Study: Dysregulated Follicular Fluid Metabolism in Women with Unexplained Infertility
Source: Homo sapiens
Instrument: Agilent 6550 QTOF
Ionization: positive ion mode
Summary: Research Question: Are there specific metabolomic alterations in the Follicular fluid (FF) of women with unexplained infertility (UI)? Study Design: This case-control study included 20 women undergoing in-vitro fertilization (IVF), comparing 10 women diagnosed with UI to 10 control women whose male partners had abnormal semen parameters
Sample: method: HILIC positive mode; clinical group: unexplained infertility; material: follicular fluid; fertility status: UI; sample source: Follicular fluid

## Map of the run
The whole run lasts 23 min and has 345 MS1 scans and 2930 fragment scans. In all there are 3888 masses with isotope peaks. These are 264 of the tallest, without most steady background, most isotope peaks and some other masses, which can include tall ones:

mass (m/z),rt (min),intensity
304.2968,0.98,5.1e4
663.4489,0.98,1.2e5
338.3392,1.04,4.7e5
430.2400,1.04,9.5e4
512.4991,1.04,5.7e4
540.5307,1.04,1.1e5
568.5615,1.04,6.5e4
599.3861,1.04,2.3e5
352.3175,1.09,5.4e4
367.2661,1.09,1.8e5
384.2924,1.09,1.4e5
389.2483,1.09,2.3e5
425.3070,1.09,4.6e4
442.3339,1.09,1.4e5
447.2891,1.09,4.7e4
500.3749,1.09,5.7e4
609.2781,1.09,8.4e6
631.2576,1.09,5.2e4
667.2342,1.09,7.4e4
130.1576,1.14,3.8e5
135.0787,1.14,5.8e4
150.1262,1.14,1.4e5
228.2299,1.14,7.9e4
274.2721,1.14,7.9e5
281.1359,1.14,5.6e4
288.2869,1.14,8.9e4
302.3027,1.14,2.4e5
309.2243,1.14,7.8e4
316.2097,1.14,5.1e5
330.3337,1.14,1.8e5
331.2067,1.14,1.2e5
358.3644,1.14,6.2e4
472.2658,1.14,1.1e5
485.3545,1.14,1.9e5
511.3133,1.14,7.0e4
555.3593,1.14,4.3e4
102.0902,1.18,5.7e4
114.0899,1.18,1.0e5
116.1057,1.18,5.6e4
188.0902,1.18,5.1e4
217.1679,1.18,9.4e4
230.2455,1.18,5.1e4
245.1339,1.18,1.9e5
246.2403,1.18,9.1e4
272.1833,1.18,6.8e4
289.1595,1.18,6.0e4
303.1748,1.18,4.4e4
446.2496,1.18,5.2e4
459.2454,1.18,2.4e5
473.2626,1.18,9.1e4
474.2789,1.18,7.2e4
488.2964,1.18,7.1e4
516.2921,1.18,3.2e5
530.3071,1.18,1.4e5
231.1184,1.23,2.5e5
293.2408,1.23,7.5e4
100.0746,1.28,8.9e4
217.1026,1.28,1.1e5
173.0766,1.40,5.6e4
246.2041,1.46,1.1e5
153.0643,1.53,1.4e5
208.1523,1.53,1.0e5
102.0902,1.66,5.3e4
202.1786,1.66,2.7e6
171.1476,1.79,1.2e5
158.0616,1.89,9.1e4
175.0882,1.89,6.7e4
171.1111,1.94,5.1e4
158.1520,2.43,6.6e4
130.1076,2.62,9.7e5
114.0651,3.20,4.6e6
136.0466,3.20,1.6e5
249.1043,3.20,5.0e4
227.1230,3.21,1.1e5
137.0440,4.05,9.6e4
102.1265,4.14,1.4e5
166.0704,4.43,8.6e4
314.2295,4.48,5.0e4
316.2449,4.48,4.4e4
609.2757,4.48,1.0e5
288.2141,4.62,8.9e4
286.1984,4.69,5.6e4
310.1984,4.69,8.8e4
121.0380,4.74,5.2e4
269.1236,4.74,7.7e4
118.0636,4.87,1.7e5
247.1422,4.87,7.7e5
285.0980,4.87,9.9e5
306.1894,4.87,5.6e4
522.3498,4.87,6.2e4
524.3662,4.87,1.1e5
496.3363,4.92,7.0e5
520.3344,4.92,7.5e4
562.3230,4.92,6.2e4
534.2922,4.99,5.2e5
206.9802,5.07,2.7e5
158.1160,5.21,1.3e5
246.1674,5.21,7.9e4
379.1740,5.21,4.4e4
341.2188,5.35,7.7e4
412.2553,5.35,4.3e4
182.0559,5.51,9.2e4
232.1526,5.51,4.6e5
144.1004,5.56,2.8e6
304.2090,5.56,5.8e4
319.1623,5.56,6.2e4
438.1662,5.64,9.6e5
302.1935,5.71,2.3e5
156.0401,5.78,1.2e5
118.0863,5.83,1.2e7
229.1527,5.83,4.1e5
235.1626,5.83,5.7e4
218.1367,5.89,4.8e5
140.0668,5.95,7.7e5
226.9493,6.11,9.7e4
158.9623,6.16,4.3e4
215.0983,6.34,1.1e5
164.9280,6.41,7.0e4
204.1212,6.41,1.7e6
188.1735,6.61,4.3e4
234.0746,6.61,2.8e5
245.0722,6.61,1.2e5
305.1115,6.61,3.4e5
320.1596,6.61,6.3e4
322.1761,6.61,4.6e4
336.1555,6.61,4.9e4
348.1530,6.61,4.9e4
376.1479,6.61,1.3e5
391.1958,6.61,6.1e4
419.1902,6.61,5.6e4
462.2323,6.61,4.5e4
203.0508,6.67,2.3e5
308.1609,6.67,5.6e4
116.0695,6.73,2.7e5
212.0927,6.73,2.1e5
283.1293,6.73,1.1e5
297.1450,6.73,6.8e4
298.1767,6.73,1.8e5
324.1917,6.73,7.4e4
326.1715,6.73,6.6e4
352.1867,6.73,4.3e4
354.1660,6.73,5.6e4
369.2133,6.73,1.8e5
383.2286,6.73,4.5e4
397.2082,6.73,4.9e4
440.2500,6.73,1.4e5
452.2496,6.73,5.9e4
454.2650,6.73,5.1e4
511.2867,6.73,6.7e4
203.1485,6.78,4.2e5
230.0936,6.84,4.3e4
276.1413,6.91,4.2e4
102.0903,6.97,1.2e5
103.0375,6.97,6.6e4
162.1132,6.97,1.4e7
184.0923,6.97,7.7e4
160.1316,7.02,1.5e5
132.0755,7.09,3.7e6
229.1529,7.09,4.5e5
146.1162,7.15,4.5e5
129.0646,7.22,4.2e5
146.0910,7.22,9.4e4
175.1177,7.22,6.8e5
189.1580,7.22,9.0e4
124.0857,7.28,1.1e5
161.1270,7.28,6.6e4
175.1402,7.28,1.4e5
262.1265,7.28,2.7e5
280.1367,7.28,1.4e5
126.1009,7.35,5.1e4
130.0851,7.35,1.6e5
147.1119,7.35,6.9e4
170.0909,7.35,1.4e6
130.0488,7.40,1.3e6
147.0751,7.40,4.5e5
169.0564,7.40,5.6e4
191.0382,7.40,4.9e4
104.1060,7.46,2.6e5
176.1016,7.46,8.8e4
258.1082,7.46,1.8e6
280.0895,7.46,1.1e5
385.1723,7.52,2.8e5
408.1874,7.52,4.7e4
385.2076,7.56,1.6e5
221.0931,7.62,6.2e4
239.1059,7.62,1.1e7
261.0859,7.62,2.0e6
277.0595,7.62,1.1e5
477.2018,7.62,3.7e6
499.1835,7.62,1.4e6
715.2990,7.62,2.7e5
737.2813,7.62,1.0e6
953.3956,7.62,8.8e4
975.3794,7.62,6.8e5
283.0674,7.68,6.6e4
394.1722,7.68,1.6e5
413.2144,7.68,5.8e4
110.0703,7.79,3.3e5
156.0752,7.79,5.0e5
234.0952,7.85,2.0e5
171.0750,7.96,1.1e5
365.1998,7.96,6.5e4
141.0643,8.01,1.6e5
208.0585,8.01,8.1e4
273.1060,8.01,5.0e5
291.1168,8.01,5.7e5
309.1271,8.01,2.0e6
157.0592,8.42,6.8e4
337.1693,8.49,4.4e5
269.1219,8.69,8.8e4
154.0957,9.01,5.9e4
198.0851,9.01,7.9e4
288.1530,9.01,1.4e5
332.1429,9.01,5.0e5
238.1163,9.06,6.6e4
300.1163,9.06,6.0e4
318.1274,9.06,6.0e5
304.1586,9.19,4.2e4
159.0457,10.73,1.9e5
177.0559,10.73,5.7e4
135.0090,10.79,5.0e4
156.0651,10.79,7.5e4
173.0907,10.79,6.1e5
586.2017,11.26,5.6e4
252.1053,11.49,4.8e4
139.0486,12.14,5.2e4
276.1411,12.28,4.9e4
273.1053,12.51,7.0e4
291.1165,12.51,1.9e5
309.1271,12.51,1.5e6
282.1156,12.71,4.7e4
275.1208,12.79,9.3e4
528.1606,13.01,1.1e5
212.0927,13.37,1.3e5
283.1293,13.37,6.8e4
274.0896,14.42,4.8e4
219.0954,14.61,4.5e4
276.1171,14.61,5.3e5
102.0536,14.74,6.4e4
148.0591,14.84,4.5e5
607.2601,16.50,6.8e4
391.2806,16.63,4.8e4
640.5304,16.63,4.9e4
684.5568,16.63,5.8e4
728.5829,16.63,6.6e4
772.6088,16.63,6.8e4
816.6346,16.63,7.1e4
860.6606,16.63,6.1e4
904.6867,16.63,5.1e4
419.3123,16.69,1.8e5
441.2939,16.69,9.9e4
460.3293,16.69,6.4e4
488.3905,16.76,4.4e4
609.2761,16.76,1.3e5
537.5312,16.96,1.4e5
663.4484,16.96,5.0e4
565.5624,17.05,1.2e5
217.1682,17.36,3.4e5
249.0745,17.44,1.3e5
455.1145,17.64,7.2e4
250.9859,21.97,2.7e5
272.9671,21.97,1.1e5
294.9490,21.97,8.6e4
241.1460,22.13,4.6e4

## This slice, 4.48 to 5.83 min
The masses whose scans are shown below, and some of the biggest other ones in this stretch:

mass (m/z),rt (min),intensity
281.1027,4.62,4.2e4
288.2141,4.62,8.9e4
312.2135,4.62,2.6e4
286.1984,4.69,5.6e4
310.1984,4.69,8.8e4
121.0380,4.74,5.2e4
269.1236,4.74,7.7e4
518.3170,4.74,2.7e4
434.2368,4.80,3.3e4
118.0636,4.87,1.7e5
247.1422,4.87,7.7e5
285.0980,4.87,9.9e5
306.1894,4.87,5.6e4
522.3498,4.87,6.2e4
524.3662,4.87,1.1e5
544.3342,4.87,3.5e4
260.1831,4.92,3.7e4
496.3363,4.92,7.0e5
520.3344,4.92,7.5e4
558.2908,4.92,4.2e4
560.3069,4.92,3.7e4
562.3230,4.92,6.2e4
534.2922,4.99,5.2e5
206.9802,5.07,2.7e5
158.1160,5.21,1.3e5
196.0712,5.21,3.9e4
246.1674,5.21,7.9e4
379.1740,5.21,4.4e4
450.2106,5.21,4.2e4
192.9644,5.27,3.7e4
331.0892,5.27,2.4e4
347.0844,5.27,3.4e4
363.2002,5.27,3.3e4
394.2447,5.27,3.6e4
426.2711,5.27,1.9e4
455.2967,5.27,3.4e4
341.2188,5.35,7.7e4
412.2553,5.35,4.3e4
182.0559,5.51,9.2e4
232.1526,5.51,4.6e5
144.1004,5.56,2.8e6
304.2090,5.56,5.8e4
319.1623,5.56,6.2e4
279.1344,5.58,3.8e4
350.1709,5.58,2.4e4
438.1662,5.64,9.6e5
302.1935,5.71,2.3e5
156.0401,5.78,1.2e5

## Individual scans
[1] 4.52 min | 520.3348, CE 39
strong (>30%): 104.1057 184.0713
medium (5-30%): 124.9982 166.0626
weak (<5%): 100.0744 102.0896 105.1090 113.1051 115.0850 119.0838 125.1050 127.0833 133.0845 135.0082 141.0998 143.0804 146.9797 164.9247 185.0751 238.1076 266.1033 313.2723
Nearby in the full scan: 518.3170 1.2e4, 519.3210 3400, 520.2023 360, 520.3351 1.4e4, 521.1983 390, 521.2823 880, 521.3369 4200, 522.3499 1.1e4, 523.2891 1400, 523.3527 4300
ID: Ion C26H51NO7P+, likely [M+H]+ of C26H50NO7P; structure open. Estimated probability 0.93. Likely class: Glycerophospholipids.
Peak assignments:
- m/z 184.0713 C5H15NO4P+
- m/z 124.9982 C2H6O4P+
- m/z 104.1057 C5H14NO+

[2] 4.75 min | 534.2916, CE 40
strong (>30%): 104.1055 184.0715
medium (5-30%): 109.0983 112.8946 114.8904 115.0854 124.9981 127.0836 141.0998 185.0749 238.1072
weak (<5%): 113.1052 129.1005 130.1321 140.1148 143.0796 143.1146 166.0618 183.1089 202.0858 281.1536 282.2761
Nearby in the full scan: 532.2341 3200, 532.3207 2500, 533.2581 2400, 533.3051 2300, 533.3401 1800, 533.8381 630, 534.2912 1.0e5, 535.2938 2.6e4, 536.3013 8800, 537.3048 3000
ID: A weak lead: LPC 16:0, C24H50NO7P, [M+K]+. Estimated probability 0.52.
Peak assignments:
- m/z 282.2761 C18H36NO+
- m/z 104.1055 C5H14NO+

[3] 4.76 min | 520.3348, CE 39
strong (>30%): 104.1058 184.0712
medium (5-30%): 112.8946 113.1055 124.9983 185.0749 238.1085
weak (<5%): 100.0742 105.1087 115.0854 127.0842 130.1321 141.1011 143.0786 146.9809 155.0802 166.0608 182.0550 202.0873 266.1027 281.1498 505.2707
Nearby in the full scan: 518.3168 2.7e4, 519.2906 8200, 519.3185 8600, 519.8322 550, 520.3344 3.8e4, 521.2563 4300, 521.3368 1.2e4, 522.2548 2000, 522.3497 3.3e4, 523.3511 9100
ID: Ion C26H51NO7P+, likely [M+H]+ of C26H50NO7P; structure open. Estimated probability 0.93.
Peak assignments:
- m/z 184.0712 C5H15NO4P+
- m/z 166.0608 C5H13NO3P+
- m/z 124.9983 C2H6O4P+
- m/z 104.1058 C5H14NO+

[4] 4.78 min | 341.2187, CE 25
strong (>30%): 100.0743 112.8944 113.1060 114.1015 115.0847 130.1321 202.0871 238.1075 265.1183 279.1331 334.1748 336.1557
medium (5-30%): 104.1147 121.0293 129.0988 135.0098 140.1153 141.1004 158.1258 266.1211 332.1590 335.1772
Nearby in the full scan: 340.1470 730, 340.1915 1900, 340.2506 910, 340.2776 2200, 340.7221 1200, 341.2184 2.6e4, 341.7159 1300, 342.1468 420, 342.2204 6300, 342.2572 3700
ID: Fragments with one fitting formula: 130.1321 C6H16N3+, 115.0847 C5H11N2O+, 114.1015 C5H12N3+, 113.1060 C6H13N2+. No confident formula. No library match.

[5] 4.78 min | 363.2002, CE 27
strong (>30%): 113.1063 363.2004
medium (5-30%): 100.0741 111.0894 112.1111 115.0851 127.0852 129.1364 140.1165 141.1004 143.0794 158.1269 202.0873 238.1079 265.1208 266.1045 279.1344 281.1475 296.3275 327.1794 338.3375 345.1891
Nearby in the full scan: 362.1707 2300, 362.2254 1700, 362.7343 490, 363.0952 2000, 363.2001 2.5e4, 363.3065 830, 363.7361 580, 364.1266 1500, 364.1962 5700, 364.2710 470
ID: Precursor loses H2O to 345.1891, 2 H2O to 327.1794. Fragments with one fitting formula: 158.1269 C7H16N3O+, 143.0794 C6H11N2O2+, 140.1165 C7H14N3+, 115.0851 C5H11N2O+, 113.1063 C6H13N2+, 112.1111 C7H14N+. No confident formula. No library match.

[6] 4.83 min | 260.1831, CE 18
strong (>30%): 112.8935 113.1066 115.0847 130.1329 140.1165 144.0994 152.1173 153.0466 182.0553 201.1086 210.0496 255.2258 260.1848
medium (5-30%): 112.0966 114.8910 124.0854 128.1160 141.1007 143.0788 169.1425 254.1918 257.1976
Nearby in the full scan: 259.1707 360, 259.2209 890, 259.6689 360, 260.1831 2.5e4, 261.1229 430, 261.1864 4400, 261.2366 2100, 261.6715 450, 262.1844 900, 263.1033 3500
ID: Fragments with one fitting formula: 140.1165 C7H14N3+, 130.1329 C6H16N3+, 124.0854 C6H10N3+, 113.1066 C6H13N2+. No confident formula. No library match.

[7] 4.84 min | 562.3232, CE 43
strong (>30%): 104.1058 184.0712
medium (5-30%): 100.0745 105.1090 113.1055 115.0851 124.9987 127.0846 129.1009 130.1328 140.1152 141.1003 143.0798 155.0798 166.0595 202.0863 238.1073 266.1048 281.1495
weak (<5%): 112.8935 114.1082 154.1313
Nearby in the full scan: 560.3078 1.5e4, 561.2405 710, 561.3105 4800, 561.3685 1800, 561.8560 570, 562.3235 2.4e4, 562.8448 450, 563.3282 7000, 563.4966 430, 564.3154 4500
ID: A weak lead: LPC 18:0, C26H54NO7P, [M+K]+. Another ion of the same compound would help confirm this. Estimated probability 0.63.
Peak assignments:
- m/z 104.1058 C5H14NO+
- m/z 100.0745 C5H10NO+

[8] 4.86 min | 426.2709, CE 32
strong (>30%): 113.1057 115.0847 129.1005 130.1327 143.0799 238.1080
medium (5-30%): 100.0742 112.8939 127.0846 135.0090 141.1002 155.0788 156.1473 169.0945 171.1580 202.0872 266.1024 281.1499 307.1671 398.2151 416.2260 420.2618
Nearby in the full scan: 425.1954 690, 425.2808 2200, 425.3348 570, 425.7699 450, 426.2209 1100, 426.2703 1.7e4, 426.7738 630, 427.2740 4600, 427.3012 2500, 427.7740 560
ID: Fragments with one fitting formula: 156.1473 C8H18N3+, 143.0799 C6H11N2O2+, 130.1327 C6H16N3+, 115.0847 C5H11N2O+, 113.1057 C6H13N2+. No confident formula. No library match.

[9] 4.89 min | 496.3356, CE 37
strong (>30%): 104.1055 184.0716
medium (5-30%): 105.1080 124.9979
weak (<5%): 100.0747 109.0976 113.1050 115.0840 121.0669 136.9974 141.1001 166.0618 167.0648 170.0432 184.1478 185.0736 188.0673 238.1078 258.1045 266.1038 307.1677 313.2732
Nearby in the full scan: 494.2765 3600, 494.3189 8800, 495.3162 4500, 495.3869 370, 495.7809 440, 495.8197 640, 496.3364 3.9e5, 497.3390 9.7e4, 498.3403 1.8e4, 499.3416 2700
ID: Elutes with scan 2, and together they fit one molecule, C24H50NO7P, as [M+K]+ there and [M+H]+ here. LPC 16:0, C24H50NO7P, [M+H]+; lysophosphatidylcholine by its class-specific fragments.
Peak assignments:
- m/z 184.0716 C5H15NO4P+
- m/z 166.0618 C5H13NO3P+
- m/z 124.9979 C2H6O4P+
- m/z 104.1055 C5H14NO+

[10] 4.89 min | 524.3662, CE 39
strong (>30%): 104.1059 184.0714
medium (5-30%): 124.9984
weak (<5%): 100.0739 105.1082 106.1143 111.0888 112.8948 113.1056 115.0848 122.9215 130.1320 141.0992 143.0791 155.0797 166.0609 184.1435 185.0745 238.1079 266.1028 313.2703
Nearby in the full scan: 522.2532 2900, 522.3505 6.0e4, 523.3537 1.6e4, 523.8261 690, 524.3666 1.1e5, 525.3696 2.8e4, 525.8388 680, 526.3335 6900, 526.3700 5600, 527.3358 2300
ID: Comes out with scan 7, and together they fit one molecule, C26H54NO7P, as [M+K]+ there and [M+H]+ here. Fragments are those of a lysophosphatidylcholine. Mass fits LPC 18:0, C26H54NO7P, as [M+H]+. Branching and the place of the chain on the backbone are not determined.
Peak assignments:
- m/z 184.0714 C5H15NO4P+
- m/z 124.9984 C2H6O4P+
- m/z 104.1059 C5H14NO+

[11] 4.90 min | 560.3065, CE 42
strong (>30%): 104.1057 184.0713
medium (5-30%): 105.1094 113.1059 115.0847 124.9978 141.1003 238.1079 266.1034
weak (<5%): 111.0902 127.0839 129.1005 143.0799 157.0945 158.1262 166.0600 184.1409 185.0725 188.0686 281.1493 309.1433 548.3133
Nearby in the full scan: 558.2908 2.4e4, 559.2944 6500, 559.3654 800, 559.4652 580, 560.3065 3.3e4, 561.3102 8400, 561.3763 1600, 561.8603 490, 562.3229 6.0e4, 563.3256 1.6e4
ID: A weak lead: LPC 18:1, C26H52NO7P, [M+K]+. Another ion of the same compound would help confirm this. Estimated probability 0.59.
Peak assignments:
- m/z 124.9978 C2H6O4P+
- m/z 104.1057 C5H14NO+

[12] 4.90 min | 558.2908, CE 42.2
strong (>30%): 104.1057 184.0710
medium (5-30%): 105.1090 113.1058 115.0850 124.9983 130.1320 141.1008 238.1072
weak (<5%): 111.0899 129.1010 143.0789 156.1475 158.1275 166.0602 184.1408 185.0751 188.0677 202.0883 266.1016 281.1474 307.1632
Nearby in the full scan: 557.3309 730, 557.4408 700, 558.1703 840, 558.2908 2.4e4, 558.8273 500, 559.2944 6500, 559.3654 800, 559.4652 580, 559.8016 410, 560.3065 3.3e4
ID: This mass peaks at the same time as that of scan 1, and together they fit one molecule, C26H50NO7P, as [M+H]+ there and [M+K]+ here. The ion is then C26H50KNO7P+.
Peak assignments:
- m/z 104.1057 C5H14NO+

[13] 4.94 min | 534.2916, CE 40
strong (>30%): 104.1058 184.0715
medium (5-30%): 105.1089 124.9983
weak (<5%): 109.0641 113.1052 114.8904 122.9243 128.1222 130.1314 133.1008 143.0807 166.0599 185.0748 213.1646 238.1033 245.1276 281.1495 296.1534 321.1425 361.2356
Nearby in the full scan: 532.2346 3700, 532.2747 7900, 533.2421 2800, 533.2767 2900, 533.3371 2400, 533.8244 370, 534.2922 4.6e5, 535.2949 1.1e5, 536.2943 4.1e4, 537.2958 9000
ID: Elutes with scan 9, and the two masses fit one molecule, C24H50NO7P, as [M+H]+ there and [M+K]+ here. A weak lead: LPC 16:0, C24H50NO7P, [M+K]+. Estimated probability 0.54.
Peak assignments:
- m/z 104.1058 C5H14NO+

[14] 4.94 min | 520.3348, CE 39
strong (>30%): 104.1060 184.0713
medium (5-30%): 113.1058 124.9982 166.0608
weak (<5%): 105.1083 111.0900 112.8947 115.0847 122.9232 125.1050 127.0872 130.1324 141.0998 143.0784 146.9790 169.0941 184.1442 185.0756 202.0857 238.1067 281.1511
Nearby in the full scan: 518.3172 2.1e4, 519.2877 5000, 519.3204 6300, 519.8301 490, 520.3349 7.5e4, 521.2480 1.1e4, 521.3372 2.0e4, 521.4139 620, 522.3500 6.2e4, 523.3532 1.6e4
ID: Ion C26H51NO7P+, likely [M+H]+ of C26H50NO7P; structure open. Estimated probability 0.94.
Peak assignments:
- m/z 184.0713 C5H15NO4P+
- m/z 166.0608 C5H13NO3P+
- m/z 124.9982 C2H6O4P+
- m/z 104.1060 C5H14NO+

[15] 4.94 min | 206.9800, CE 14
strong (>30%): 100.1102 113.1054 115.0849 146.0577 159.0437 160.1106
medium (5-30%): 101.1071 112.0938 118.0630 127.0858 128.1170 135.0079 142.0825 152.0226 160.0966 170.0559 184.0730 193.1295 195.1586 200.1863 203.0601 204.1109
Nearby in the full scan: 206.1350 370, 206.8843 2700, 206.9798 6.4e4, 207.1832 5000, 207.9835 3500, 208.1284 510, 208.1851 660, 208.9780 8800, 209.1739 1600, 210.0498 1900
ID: No confident formula. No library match.

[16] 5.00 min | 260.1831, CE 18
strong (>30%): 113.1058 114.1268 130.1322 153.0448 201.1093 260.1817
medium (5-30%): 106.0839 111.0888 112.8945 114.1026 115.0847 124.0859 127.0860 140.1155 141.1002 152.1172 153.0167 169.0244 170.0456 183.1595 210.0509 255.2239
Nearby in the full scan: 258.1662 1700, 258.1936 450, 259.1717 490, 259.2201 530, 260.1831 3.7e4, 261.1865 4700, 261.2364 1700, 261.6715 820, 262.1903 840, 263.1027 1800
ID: Precursor loses C3H9N to 201.1093, C6H10O4 to 114.1268. Fragments with one fitting formula: 130.1322 C6H16N3+, 114.1268 C7H16N+, 113.1058 C6H13N2+. No confident formula. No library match.

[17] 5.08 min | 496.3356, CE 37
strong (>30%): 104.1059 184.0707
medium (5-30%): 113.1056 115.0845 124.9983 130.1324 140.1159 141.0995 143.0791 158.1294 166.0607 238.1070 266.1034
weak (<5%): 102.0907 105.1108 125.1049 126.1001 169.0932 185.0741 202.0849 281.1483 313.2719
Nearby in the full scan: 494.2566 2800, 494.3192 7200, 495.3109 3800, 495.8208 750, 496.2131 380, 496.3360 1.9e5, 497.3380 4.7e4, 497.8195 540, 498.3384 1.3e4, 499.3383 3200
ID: This mass peaks at the same time as that of scan 2, and together they fit one molecule, C24H50NO7P, as [M+K]+ there and [M+H]+ here. [M+H]+ of LPC 16:0, C24H50NO7P (rule-based lipid annotation).
Peak assignments:
- m/z 184.0707 C5H15NO4P+
- m/z 166.0607 C5H13NO3P+
- m/z 124.9983 C2H6O4P+
- m/z 104.1059 C5H14NO+
- m/z 102.0907 C5H12NO+

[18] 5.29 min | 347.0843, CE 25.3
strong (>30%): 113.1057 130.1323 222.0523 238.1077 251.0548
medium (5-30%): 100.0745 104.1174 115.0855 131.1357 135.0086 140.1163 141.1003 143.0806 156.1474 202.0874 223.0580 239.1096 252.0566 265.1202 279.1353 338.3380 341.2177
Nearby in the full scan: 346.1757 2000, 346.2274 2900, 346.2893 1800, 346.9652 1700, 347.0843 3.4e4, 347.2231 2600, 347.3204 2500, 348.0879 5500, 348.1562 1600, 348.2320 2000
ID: Fragments with one fitting formula: 140.1163 C7H14N3+, 130.1323 C6H16N3+, 115.0855 C5H11N2O+, 113.1057 C6H13N2+, 104.1174 C4H14N3+. No confident formula. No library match.

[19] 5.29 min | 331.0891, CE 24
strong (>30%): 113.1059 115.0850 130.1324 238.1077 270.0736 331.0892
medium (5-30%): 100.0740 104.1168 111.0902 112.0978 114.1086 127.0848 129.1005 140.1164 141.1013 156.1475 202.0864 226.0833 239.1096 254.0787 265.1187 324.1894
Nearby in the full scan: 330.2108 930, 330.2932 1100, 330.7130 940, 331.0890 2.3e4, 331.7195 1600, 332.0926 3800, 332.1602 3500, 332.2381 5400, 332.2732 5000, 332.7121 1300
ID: Fragments with one fitting formula: 141.1013 C7H13N2O+, 140.1164 C7H14N3+, 130.1324 C6H16N3+, 115.0850 C5H11N2O+, 113.1059 C6H13N2+, 111.0902 C6H11N2+, 104.1168 C4H14N3+. No confident formula. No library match.

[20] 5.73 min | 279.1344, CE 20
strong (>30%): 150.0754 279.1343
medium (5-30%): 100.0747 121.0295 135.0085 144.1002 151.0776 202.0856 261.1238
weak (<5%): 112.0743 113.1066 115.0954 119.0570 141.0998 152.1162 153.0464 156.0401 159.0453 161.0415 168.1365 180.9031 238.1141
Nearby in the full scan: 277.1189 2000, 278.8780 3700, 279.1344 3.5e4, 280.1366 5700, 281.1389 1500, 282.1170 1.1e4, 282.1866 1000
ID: Precursor loses H2O to 261.1238. Fragments with one fitting formula: 152.1162 C8H14N3+, 113.1066 C6H13N2+. Formula candidates: C11H23N2O4S+ 0.14. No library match.

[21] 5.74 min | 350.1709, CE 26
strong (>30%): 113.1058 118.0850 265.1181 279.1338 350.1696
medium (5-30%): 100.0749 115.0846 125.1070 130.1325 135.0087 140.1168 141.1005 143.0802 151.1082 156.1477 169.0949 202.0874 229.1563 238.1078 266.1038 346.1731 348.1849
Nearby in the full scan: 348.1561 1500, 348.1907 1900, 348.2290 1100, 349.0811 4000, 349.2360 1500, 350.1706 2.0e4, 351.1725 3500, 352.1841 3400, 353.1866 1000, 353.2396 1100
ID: Best ion formula, uncertain: C17H29KNO4+. Another ion of the same compound would help confirm this.

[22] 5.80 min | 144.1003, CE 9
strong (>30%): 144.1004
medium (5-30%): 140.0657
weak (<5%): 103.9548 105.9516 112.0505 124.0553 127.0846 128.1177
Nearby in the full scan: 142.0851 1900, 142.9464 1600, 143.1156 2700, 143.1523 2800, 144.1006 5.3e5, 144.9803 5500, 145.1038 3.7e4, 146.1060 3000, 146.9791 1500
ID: Composition C7H14NO2+; not identified further. A better scan would help confirm this.

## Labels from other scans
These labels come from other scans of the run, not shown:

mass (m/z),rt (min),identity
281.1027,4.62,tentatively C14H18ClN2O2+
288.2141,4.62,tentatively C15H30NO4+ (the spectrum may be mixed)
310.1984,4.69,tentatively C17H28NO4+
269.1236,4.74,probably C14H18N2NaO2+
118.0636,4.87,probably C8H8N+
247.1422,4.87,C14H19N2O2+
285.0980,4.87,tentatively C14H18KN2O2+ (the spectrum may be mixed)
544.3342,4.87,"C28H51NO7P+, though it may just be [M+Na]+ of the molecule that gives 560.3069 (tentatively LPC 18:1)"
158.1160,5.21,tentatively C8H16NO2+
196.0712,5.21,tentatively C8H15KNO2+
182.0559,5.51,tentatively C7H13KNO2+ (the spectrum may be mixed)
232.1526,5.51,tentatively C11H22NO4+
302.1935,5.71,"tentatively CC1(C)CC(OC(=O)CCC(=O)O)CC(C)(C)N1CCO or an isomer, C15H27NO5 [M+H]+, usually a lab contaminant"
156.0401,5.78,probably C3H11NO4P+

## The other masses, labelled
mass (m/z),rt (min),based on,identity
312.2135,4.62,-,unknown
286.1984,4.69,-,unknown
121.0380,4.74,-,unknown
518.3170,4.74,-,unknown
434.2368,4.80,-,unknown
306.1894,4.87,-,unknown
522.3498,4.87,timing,probably [M+H]+ of the molecule that gives 560.3069 (tentatively LPC 18:1)
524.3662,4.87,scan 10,"LPC 18:0, C26H54NO7P [M+H]+"
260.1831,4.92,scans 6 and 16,unknown
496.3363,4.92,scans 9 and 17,"LPC 16:0, C24H50NO7P [M+H]+"
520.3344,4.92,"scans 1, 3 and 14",probably C26H50NO7P [M+H]+
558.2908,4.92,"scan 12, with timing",probably [M+K]+ of the molecule that gives 520.3344 (C26H50NO7P)
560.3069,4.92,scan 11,"tentatively LPC 18:1, C26H52NO7P [M+K]+"
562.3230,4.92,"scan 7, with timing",probably [M+K]+ of the molecule that gives 524.3662 (LPC 18:0)
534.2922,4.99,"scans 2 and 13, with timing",probably [M+K]+ of the molecule that gives 496.3363 (LPC 16:0)
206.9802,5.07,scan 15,unknown
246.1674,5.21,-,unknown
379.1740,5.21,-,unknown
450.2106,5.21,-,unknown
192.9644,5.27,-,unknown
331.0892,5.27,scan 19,unknown
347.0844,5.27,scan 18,unknown
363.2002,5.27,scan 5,unknown
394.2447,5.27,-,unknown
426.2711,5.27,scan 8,unknown
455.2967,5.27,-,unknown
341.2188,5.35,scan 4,unknown
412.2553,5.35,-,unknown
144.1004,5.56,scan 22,probably C7H14NO2+
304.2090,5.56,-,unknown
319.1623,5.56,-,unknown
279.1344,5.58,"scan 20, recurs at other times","unknown (perhaps background, or a peak's tail)"
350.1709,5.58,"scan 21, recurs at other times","tentatively C17H29KNO4+ (perhaps background, or a peak's tail)"
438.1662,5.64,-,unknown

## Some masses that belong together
- At 4.87 min, 2 masses probably come from one molecule, LPC 18:0 (C26H54NO7P): 524.3662 [M+H]+ and 562.3230 [M+K]+.
- At 4.92 min, 2 masses probably come from one molecule, LPC 16:0 (C24H50NO7P): 496.3363 [M+H]+ and 534.2922 [M+K]+.
- At 4.92 min, 2 masses probably come from one molecule, tentatively LPC 18:1 (C26H52NO7P): 560.3069 [M+K]+ and 522.3498 [M+H]+.
- At 4.92 min, 2 masses probably come from one molecule, C26H50NO7P: 520.3344 [M+H]+ and 558.2908 [M+K]+.